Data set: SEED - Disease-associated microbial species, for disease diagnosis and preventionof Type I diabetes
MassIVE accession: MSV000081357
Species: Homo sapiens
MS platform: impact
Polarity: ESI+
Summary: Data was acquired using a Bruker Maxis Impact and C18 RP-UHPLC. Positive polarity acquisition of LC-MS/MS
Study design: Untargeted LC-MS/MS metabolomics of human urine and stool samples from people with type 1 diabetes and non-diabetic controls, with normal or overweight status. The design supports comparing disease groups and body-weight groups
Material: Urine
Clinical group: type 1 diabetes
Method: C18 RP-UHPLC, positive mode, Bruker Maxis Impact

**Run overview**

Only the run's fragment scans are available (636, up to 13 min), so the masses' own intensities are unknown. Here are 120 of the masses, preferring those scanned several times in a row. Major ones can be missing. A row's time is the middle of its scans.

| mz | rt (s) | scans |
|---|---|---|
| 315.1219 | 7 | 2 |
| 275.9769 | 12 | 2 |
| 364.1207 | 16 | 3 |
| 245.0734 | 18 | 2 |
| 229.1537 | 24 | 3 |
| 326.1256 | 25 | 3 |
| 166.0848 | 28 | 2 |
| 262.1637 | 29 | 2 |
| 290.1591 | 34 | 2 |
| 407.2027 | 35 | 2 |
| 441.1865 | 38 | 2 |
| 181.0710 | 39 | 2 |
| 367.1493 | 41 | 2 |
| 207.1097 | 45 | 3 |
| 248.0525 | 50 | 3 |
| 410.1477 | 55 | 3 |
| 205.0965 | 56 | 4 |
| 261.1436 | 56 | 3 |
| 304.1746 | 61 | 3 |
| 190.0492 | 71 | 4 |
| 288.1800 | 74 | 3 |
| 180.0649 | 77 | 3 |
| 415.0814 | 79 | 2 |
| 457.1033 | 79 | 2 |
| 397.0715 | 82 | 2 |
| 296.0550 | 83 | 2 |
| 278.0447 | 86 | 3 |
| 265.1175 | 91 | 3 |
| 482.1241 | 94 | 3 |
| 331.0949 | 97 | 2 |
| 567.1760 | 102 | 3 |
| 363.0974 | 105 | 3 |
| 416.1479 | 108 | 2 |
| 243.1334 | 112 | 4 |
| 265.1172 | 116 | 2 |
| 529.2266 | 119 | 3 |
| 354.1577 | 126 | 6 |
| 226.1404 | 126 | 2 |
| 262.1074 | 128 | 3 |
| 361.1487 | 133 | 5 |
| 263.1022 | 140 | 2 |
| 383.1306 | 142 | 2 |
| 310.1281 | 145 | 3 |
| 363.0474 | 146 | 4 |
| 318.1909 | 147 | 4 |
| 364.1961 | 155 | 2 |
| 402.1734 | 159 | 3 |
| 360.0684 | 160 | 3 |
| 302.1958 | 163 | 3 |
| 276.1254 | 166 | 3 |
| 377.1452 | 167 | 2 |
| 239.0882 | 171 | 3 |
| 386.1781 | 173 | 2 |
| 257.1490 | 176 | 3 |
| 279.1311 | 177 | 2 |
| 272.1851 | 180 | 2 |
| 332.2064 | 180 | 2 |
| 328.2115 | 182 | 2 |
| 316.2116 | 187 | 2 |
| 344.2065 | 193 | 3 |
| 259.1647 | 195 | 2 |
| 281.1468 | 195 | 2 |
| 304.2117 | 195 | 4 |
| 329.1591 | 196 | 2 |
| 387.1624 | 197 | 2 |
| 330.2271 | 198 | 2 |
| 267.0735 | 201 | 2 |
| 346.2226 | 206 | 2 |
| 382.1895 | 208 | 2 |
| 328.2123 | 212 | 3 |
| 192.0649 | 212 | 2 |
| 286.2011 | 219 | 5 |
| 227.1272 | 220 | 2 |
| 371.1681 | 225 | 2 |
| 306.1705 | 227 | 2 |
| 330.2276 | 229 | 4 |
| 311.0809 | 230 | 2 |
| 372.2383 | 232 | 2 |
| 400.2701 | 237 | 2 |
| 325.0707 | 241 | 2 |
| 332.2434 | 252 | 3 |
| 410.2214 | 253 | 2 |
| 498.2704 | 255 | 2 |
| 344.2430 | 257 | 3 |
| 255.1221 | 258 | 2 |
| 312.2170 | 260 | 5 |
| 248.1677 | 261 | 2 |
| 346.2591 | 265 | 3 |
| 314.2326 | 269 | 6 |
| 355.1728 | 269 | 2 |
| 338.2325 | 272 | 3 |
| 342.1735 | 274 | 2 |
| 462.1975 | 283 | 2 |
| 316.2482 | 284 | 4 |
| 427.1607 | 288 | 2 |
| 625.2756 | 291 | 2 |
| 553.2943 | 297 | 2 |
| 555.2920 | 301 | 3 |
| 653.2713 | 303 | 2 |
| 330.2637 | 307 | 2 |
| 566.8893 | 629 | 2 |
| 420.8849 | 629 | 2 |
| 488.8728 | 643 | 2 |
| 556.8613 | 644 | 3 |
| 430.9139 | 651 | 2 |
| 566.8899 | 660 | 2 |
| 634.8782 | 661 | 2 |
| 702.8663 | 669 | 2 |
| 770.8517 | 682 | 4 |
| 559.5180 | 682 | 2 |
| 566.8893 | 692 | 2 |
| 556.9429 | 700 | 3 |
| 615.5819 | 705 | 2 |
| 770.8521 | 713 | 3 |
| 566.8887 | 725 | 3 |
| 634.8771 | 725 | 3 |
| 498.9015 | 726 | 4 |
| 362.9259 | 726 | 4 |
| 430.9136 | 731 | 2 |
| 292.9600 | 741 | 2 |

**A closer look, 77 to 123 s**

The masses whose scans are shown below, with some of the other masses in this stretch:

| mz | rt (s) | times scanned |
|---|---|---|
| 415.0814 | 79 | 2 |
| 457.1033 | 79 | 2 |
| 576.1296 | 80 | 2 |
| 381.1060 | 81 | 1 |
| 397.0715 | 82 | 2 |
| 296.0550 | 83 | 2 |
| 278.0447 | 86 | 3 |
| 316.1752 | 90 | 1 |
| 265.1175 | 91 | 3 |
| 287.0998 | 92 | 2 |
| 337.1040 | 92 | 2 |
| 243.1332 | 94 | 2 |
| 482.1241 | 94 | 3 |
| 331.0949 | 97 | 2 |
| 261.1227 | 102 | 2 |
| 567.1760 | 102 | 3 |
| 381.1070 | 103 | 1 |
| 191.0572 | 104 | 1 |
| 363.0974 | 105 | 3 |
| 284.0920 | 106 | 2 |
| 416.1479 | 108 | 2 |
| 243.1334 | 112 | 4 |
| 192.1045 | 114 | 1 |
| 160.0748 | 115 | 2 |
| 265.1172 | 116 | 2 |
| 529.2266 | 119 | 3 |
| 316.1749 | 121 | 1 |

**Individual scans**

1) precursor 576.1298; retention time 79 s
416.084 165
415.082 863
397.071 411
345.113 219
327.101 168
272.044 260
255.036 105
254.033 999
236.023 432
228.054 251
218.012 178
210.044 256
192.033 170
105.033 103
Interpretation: Ranked ion formulas (unconfirmed): C30H26NO9S+, score 0.10.

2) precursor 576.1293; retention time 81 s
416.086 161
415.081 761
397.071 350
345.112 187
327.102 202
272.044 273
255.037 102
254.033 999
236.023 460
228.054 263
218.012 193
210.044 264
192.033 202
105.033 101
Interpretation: Ranked ion formulas (unconfirmed): C30H26NO9S+, score 0.10.

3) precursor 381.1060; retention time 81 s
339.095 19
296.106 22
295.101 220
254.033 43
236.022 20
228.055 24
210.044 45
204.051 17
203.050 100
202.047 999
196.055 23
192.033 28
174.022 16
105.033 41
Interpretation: The ion is C18H18N2NaO6+. Likely class: Benzene and substituted derivatives.
Assigned peaks:
  m/z 202.047 C9H9NNaO3+
  m/z 105.033 C7H5O+

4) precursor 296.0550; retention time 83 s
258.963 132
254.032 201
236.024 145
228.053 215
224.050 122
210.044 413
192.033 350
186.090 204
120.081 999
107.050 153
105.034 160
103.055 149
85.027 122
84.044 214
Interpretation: Probably not a sample metabolite as such: calcium adduct ion, CaC10H14N3O5+.

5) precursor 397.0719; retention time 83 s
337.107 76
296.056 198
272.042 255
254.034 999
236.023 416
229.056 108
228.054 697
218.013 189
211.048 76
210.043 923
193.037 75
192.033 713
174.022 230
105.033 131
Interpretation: Ranked ion formulas (unconfirmed): C13H21N2O8S2+, score 0.09.

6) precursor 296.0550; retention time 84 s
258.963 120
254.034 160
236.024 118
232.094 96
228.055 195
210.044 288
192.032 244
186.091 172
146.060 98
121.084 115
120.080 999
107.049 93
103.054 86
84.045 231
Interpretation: Probably not a sample metabolite as such: calcium adduct ion, CaC10H14N3O5+.

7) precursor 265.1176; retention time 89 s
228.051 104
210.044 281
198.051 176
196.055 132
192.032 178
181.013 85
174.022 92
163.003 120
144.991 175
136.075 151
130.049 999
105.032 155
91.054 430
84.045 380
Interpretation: [M+H]+ of C13H16N2O4, probably Phenylacetylglutamine, NC(=O)CCC(NC(=O)Cc1ccccc1)C(=O)O. Likely class: Carboxylic acids and derivatives.
Assigned peaks:
  m/z 136.075 C8H10NO+
  m/z 130.049 C5H8NO3+
  m/z 105.032 C7H5O+
  m/z 91.054 C7H7+ benzyl/tropylium
  m/z 84.045 C4H6NO+
Chance of each structure for C13H16N2O4 [M+H]+:
  0.76 Phenylacetylglutamine, NC(=O)CCC(NC(=O)Cc1ccccc1)C(=O)O
  0.24 something else

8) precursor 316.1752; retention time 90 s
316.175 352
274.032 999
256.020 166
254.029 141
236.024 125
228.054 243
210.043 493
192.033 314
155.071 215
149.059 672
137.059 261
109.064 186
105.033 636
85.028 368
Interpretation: The ion is C15H26NO6+. A better scan would help confirm this.

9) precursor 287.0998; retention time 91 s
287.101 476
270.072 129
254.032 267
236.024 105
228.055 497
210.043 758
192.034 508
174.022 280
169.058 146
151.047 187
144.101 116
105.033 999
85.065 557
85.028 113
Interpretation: Appears at about the same time as scan 7, and the two masses fit one molecule, C13H16N2O4, as [M+H]+ there and [M+Na]+ here. [M+Na]+ of C13H16N2O4, probably Phenylacetylglutamine, NC(=O)CCC(NC(=O)Cc1ccccc1)C(=O)O.

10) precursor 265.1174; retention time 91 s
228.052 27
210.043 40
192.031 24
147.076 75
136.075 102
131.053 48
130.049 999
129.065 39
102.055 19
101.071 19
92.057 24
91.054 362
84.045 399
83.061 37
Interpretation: Neutral formula C13H16N2O4 ([M+H]+); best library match Phenylacetylglutamine, SMILES NC(=O)CCC(NC(=O)Cc1ccccc1)C(=O)O. Compound class: Carboxylic acids and derivatives.
Assigned peaks:
  m/z 147.076 C5H11N2O3+
  m/z 136.075 C8H10NO+
  m/z 130.049 C5H8NO3+
  m/z 129.065 C5H9N2O2+
  m/z 102.055 C4H8NO2+
  m/z 101.071 C4H9N2O+
  m/z 91.054 C7H7+ benzyl/tropylium
  m/z 84.045 C4H6NO+
  m/z 83.061 C4H7N2+

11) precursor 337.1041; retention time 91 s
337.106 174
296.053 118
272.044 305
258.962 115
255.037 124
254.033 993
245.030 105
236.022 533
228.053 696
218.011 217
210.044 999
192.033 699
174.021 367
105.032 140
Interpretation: Tentatively Diethylene glycol dibenzoate, O=C(OCCOCCOC(=O)c1ccccc1)c1ccccc1 (C18H18O5, [M+Na]+). Another ion of the same compound would help confirm this.
Assigned peaks:
  m/z 337.106 C18H18NaO5+ precursor
  m/z 105.032 C7H5O+

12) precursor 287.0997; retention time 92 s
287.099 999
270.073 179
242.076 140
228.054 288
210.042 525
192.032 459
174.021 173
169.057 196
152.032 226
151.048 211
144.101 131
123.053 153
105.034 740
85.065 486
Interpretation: Elutes with scan 7, and the two masses fit one molecule, C13H16N2O4, as [M+H]+ there and [M+Na]+ here. [M+Na]+ of C13H16N2O4: Phenylacetylglutamine, NC(=O)CCC(NC(=O)Cc1ccccc1)C(=O)O. Likely class: Carboxylic acids and derivatives.
Assigned peaks:
  m/z 287.099 C13H16N2NaO4+ precursor
  m/z 270.073 C13H13NNaO4+ (NH3 lost)
  m/z 169.057 C5H10N2NaO3+
  m/z 152.032 C5H7NNaO3+
  m/z 151.048 C5H8N2NaO2+
  m/z 144.101 C7H14NO2+
  m/z 123.053 C4H8N2NaO+
  m/z 105.034 C7H5O+
  m/z 85.065 C5H9O+
Chance of each structure for C13H16N2O4 [M+Na]+:
  0.91 Phenylacetylglutamine, NC(=O)CCC(NC(=O)Cc1ccccc1)C(=O)O
  0.09 something else

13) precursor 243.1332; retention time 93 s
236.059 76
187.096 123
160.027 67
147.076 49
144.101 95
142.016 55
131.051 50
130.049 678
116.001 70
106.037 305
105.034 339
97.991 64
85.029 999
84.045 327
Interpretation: C11H19N2O4+; most likely C11H18N2O4 as [M+H]+. No structure assigned. Likely class: Carboxylic acids and derivatives.
Assigned peaks:
  m/z 187.096 C9H15O4+ (C2H4N2 lost)
  m/z 147.076 C5H11N2O3+ (C6H8O lost)
  m/z 144.101 C7H14NO2+ (C4H5NO2 lost)
  m/z 130.049 C5H8NO3+
  m/z 105.034 C7H5O+
  m/z 85.029 C4H5O2+
  m/z 84.045 C4H6NO+

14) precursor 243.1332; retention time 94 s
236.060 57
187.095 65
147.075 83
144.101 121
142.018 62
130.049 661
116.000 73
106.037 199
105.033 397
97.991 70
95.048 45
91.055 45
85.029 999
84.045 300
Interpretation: C11H19N2O4+; most likely C11H18N2O4 as [M+H]+. No structure assigned. Likely class: Carboxylic acids and derivatives.
Assigned peaks:
  m/z 187.095 C9H15O4+ (C2H4N2 lost)
  m/z 147.075 C5H11N2O3+ (C6H8O lost)
  m/z 144.101 C7H14NO2+ (C4H5NO2 lost)
  m/z 130.049 C5H8NO3+
  m/z 105.033 C7H5O+
  m/z 95.048 C6H7O+
  m/z 91.055 C7H7+
  m/z 85.029 C4H5O2+
  m/z 84.045 C4H6NO+

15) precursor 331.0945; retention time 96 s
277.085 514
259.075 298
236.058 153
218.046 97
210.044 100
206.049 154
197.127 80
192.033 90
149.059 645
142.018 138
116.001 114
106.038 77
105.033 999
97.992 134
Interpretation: Probably not a sample metabolite as such: calcium adduct ion, CaC12H21NO7+.

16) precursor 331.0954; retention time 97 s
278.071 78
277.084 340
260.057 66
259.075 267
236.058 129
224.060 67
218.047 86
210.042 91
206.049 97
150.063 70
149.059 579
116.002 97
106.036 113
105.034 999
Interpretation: Probably not a sample metabolite as such: calcium adduct ion, CaC12H21NO7+.

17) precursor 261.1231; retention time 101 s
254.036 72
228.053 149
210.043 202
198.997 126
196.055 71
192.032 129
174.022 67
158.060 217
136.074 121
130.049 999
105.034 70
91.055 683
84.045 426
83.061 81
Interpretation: Ranked ion formulas (unconfirmed): C14H17N2O3+, score 0.73. If C14H17N2O3+: peaks explained: 158.060 C10H8NO+, 130.049 C5H8NO3+, 105.034 C7H5O+, 91.055 C7H7+, 84.045 C4H6NO+, 83.061 C4H7N2+.

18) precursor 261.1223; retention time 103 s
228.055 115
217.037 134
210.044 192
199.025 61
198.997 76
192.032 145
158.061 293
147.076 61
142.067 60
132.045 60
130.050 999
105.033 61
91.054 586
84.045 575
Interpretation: Ranked ion formulas (unconfirmed): C14H17N2O3+, score 0.73. If C14H17N2O3+: peaks explained: 158.061 C10H8NO+, 147.076 C5H11N2O3+, 132.045 C8H6NO+, 130.050 C5H8NO3+, 105.033 C7H5O+, 91.054 C7H7+, 84.045 C4H6NO+.

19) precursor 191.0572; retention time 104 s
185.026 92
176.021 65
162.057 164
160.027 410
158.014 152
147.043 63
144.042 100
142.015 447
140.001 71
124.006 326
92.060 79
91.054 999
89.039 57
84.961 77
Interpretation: By mass alone: 89.039 C7H5+. Ranked ion formulas (unconfirmed): C8H7N4O2+, score 0.26.

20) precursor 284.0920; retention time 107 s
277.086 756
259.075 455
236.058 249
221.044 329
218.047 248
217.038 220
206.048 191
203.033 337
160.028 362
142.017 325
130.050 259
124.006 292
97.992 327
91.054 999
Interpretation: By mass alone: 130.050 C5H8NO3+, 91.054 C7H7+.

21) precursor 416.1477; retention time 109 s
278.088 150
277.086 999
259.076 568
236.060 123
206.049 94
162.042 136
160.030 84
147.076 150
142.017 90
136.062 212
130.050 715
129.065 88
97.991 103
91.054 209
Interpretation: By mass alone: 130.050 C5H8NO3+, 129.065 C5H9N2O2+, 91.054 C7H7+. Ranked ion formulas (unconfirmed): C17H26N3O7S+, score 0.10.

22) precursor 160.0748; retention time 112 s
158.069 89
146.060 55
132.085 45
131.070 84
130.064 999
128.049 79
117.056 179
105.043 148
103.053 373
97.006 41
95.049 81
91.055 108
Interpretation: The ion is C10H10NO+. Likely class: Indoles and derivatives.
Assigned peaks:
  m/z 146.060 C9H8NO+ (CH2 lost)
  m/z 130.064 C9H8N+ (CH2O lost)
  m/z 128.049 C9H6N+ (CH4O lost)
  m/z 117.056 C8H7N+•
  m/z 95.049 C6H7O+ (C4H3N lost)
  m/z 91.055 C7H7+ (C3H3NO lost)

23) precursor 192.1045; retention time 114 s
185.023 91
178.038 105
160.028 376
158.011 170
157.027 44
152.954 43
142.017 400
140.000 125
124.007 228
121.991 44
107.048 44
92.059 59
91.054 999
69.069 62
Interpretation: Best ion formula, uncertain: C8H18NO2S+. A better scan would help confirm this. Some main peaks are unassigned, so the spectrum may be mixed.

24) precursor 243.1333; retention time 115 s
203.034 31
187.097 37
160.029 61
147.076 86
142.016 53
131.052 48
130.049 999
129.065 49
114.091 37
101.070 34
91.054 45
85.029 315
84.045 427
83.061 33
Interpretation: C11H19N2O4+; most likely C11H18N2O4 as [M+H]+. No structure assigned. Likely class: Carboxylic acids and derivatives.
Assigned peaks:
  m/z 147.076 C5H11N2O3+ (C6H8O lost)
  m/z 130.049 C5H8NO3+
  m/z 129.065 C5H9N2O2+
  m/z 91.054 C7H7+
  m/z 85.029 C4H5O2+
  m/z 84.045 C4H6NO+
Chance of each structure for C11H18N2O4 [M+H]+:
  0.19 5-amino-2-(hex-2-enoylamino)-5-oxopentanoic acid, CCCC=CC(=O)NC(CCC(N)=O)C(=O)O (in silico)
  0.81 something else

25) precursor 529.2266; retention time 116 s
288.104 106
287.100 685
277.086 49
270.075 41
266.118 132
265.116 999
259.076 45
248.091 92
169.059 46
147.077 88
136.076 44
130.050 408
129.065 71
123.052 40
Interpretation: Best ion formula, uncertain: C26H33N4O8+.
Assigned peaks:
  m/z 277.086 C18H13O3+
  m/z 270.075 C15H12NO4+
  m/z 265.116 C13H17N2O4+
  m/z 259.076 C18H11O2+
  m/z 248.091 C13H14NO4+
  m/z 169.059 C7H9N2O3+
  m/z 147.077 C5H11N2O3+
  m/z 136.076 C8H10NO+
  m/z 130.050 C5H8NO3+
  m/z 129.065 C5H9N2O2+

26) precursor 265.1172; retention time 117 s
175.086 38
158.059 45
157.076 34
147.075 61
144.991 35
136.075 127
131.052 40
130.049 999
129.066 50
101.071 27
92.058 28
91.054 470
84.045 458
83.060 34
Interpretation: Appears at about the same time as scan 24, and the two masses fit one molecule, C11H18N2O4, as [M+H]+ there and [M+Na]+ here. Without that clue: Level 2: Phenylacetylglutamine | C13H16N2O4 | [M+H]+ | NC(=O)CCC(NC(=O)Cc1ccccc1)C(=O)O A positional isomer or stereoisomer could give the same spectrum. (Organic acids and derivatives / Carboxylic acids and derivatives).
Assigned peaks:
  m/z 147.075 C5H11N2O3+
  m/z 136.075 C8H10NO+
  m/z 130.049 C5H8NO3+
  m/z 129.066 C5H9N2O2+
  m/z 101.071 C4H9N2O+
  m/z 91.054 C7H7+ benzyl/tropylium
  m/z 84.045 C4H6NO+
  m/z 83.060 C4H7N2+

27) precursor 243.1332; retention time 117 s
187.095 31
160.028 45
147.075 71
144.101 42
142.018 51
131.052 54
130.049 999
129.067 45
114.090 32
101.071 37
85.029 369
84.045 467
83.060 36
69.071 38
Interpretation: C11H19N2O4+; most likely C11H18N2O4 as [M+H]+. No structure assigned. Likely class: Carboxylic acids and derivatives.
Assigned peaks:
  m/z 147.075 C5H11N2O3+ (C6H8O lost)
  m/z 144.101 C7H14NO2+ (C4H5NO2 lost)
  m/z 130.049 C5H8NO3+
  m/z 129.067 C5H9N2O2+
  m/z 85.029 C4H5O2+
  m/z 84.045 C4H6NO+
Chance of each structure for C11H18N2O4 [M+H]+:
  0.19 5-amino-2-(hex-2-enoylamino)-5-oxopentanoic acid, CCCC=CC(=O)NC(CCC(N)=O)C(=O)O (in silico)
  0.81 something else

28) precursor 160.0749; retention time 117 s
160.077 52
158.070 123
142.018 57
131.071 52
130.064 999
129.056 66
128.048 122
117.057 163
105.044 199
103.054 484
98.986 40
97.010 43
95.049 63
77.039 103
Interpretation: The ion is C10H10NO+. Likely class: Indoles and derivatives.
Assigned peaks:
  m/z 130.064 C9H8N+ (CH2O lost)
  m/z 128.048 C9H6N+ (CH4O lost)
  m/z 117.057 C8H7N+•
  m/z 103.054 C8H7+ (C2H3NO lost)
  m/z 95.049 C6H7O+ (C4H3N lost)
  m/z 77.039 C6H5+ (C4H5NO lost)

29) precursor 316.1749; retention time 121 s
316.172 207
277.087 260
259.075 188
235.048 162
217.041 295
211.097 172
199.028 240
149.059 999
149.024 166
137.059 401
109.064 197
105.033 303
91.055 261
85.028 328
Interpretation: The ion is C15H26NO6+. A better scan would help confirm this.
Assigned peaks:
  m/z 316.172 C15H26NO6+ precursor
  m/z 211.097 C11H15O4+
  m/z 149.059 C9H9O2+
  m/z 149.024 C8H5O3+
  m/z 137.059 C8H9O2+
  m/z 109.064 C7H9O+
  m/z 105.033 C7H5O+
  m/z 85.028 C4H5O2+

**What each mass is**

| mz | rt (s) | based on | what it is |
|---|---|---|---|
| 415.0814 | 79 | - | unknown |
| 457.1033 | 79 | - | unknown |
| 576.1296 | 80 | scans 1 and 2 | unknown |
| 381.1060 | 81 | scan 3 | C18H18N2NaO6+ |
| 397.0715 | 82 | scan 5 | unknown |
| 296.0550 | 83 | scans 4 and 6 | probably a calcium adduct ion |
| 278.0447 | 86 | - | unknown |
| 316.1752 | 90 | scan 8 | probably C15H26NO6+ |
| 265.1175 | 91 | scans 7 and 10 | likely Phenylacetylglutamine, C13H16N2O4 [M+H]+ |
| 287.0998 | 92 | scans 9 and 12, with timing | probably [M+Na]+ of the molecule that gives 265.1175 (likely Phenylacetylglutamine) |
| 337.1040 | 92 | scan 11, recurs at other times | tentatively Diethylene glycol dibenzoate, C18H18O5 [M+Na]+, usually a lab contaminant (perhaps background, or a peak's tail) |
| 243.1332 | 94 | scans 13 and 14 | probably C11H18N2O4 [M+H]+ |
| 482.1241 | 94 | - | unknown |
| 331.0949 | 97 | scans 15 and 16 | probably a calcium adduct ion |
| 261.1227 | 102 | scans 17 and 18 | unknown |
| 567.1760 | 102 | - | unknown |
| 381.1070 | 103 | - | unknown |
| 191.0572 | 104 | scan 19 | unknown |
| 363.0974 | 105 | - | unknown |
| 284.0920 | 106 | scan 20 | unknown |
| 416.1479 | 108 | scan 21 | unknown |
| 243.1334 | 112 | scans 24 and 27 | probably C11H18N2O4 [M+H]+ |
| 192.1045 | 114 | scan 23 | tentatively C8H18NO2S+ (the spectrum may be mixed) |
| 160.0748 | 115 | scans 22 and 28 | C10H10NO+ |
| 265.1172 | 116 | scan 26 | putatively Phenylacetylglutamine, C13H16N2O4 [M+H]+ |
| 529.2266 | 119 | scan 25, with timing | probably [2M+H]+ of the molecule that gives 265.1172 (putatively Phenylacetylglutamine) |
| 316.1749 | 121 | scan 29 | probably C15H26NO6+ |

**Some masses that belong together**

- At 91 s, 2 masses probably come from one molecule, likely Phenylacetylglutamine (C13H16N2O4): 265.1175 [M+H]+ and 287.0998 [M+Na]+.
- At 116 s, 2 masses probably come from one molecule, putatively Phenylacetylglutamine (C13H16N2O4): 265.1172 [M+H]+ and 529.2266 [2M+H]+.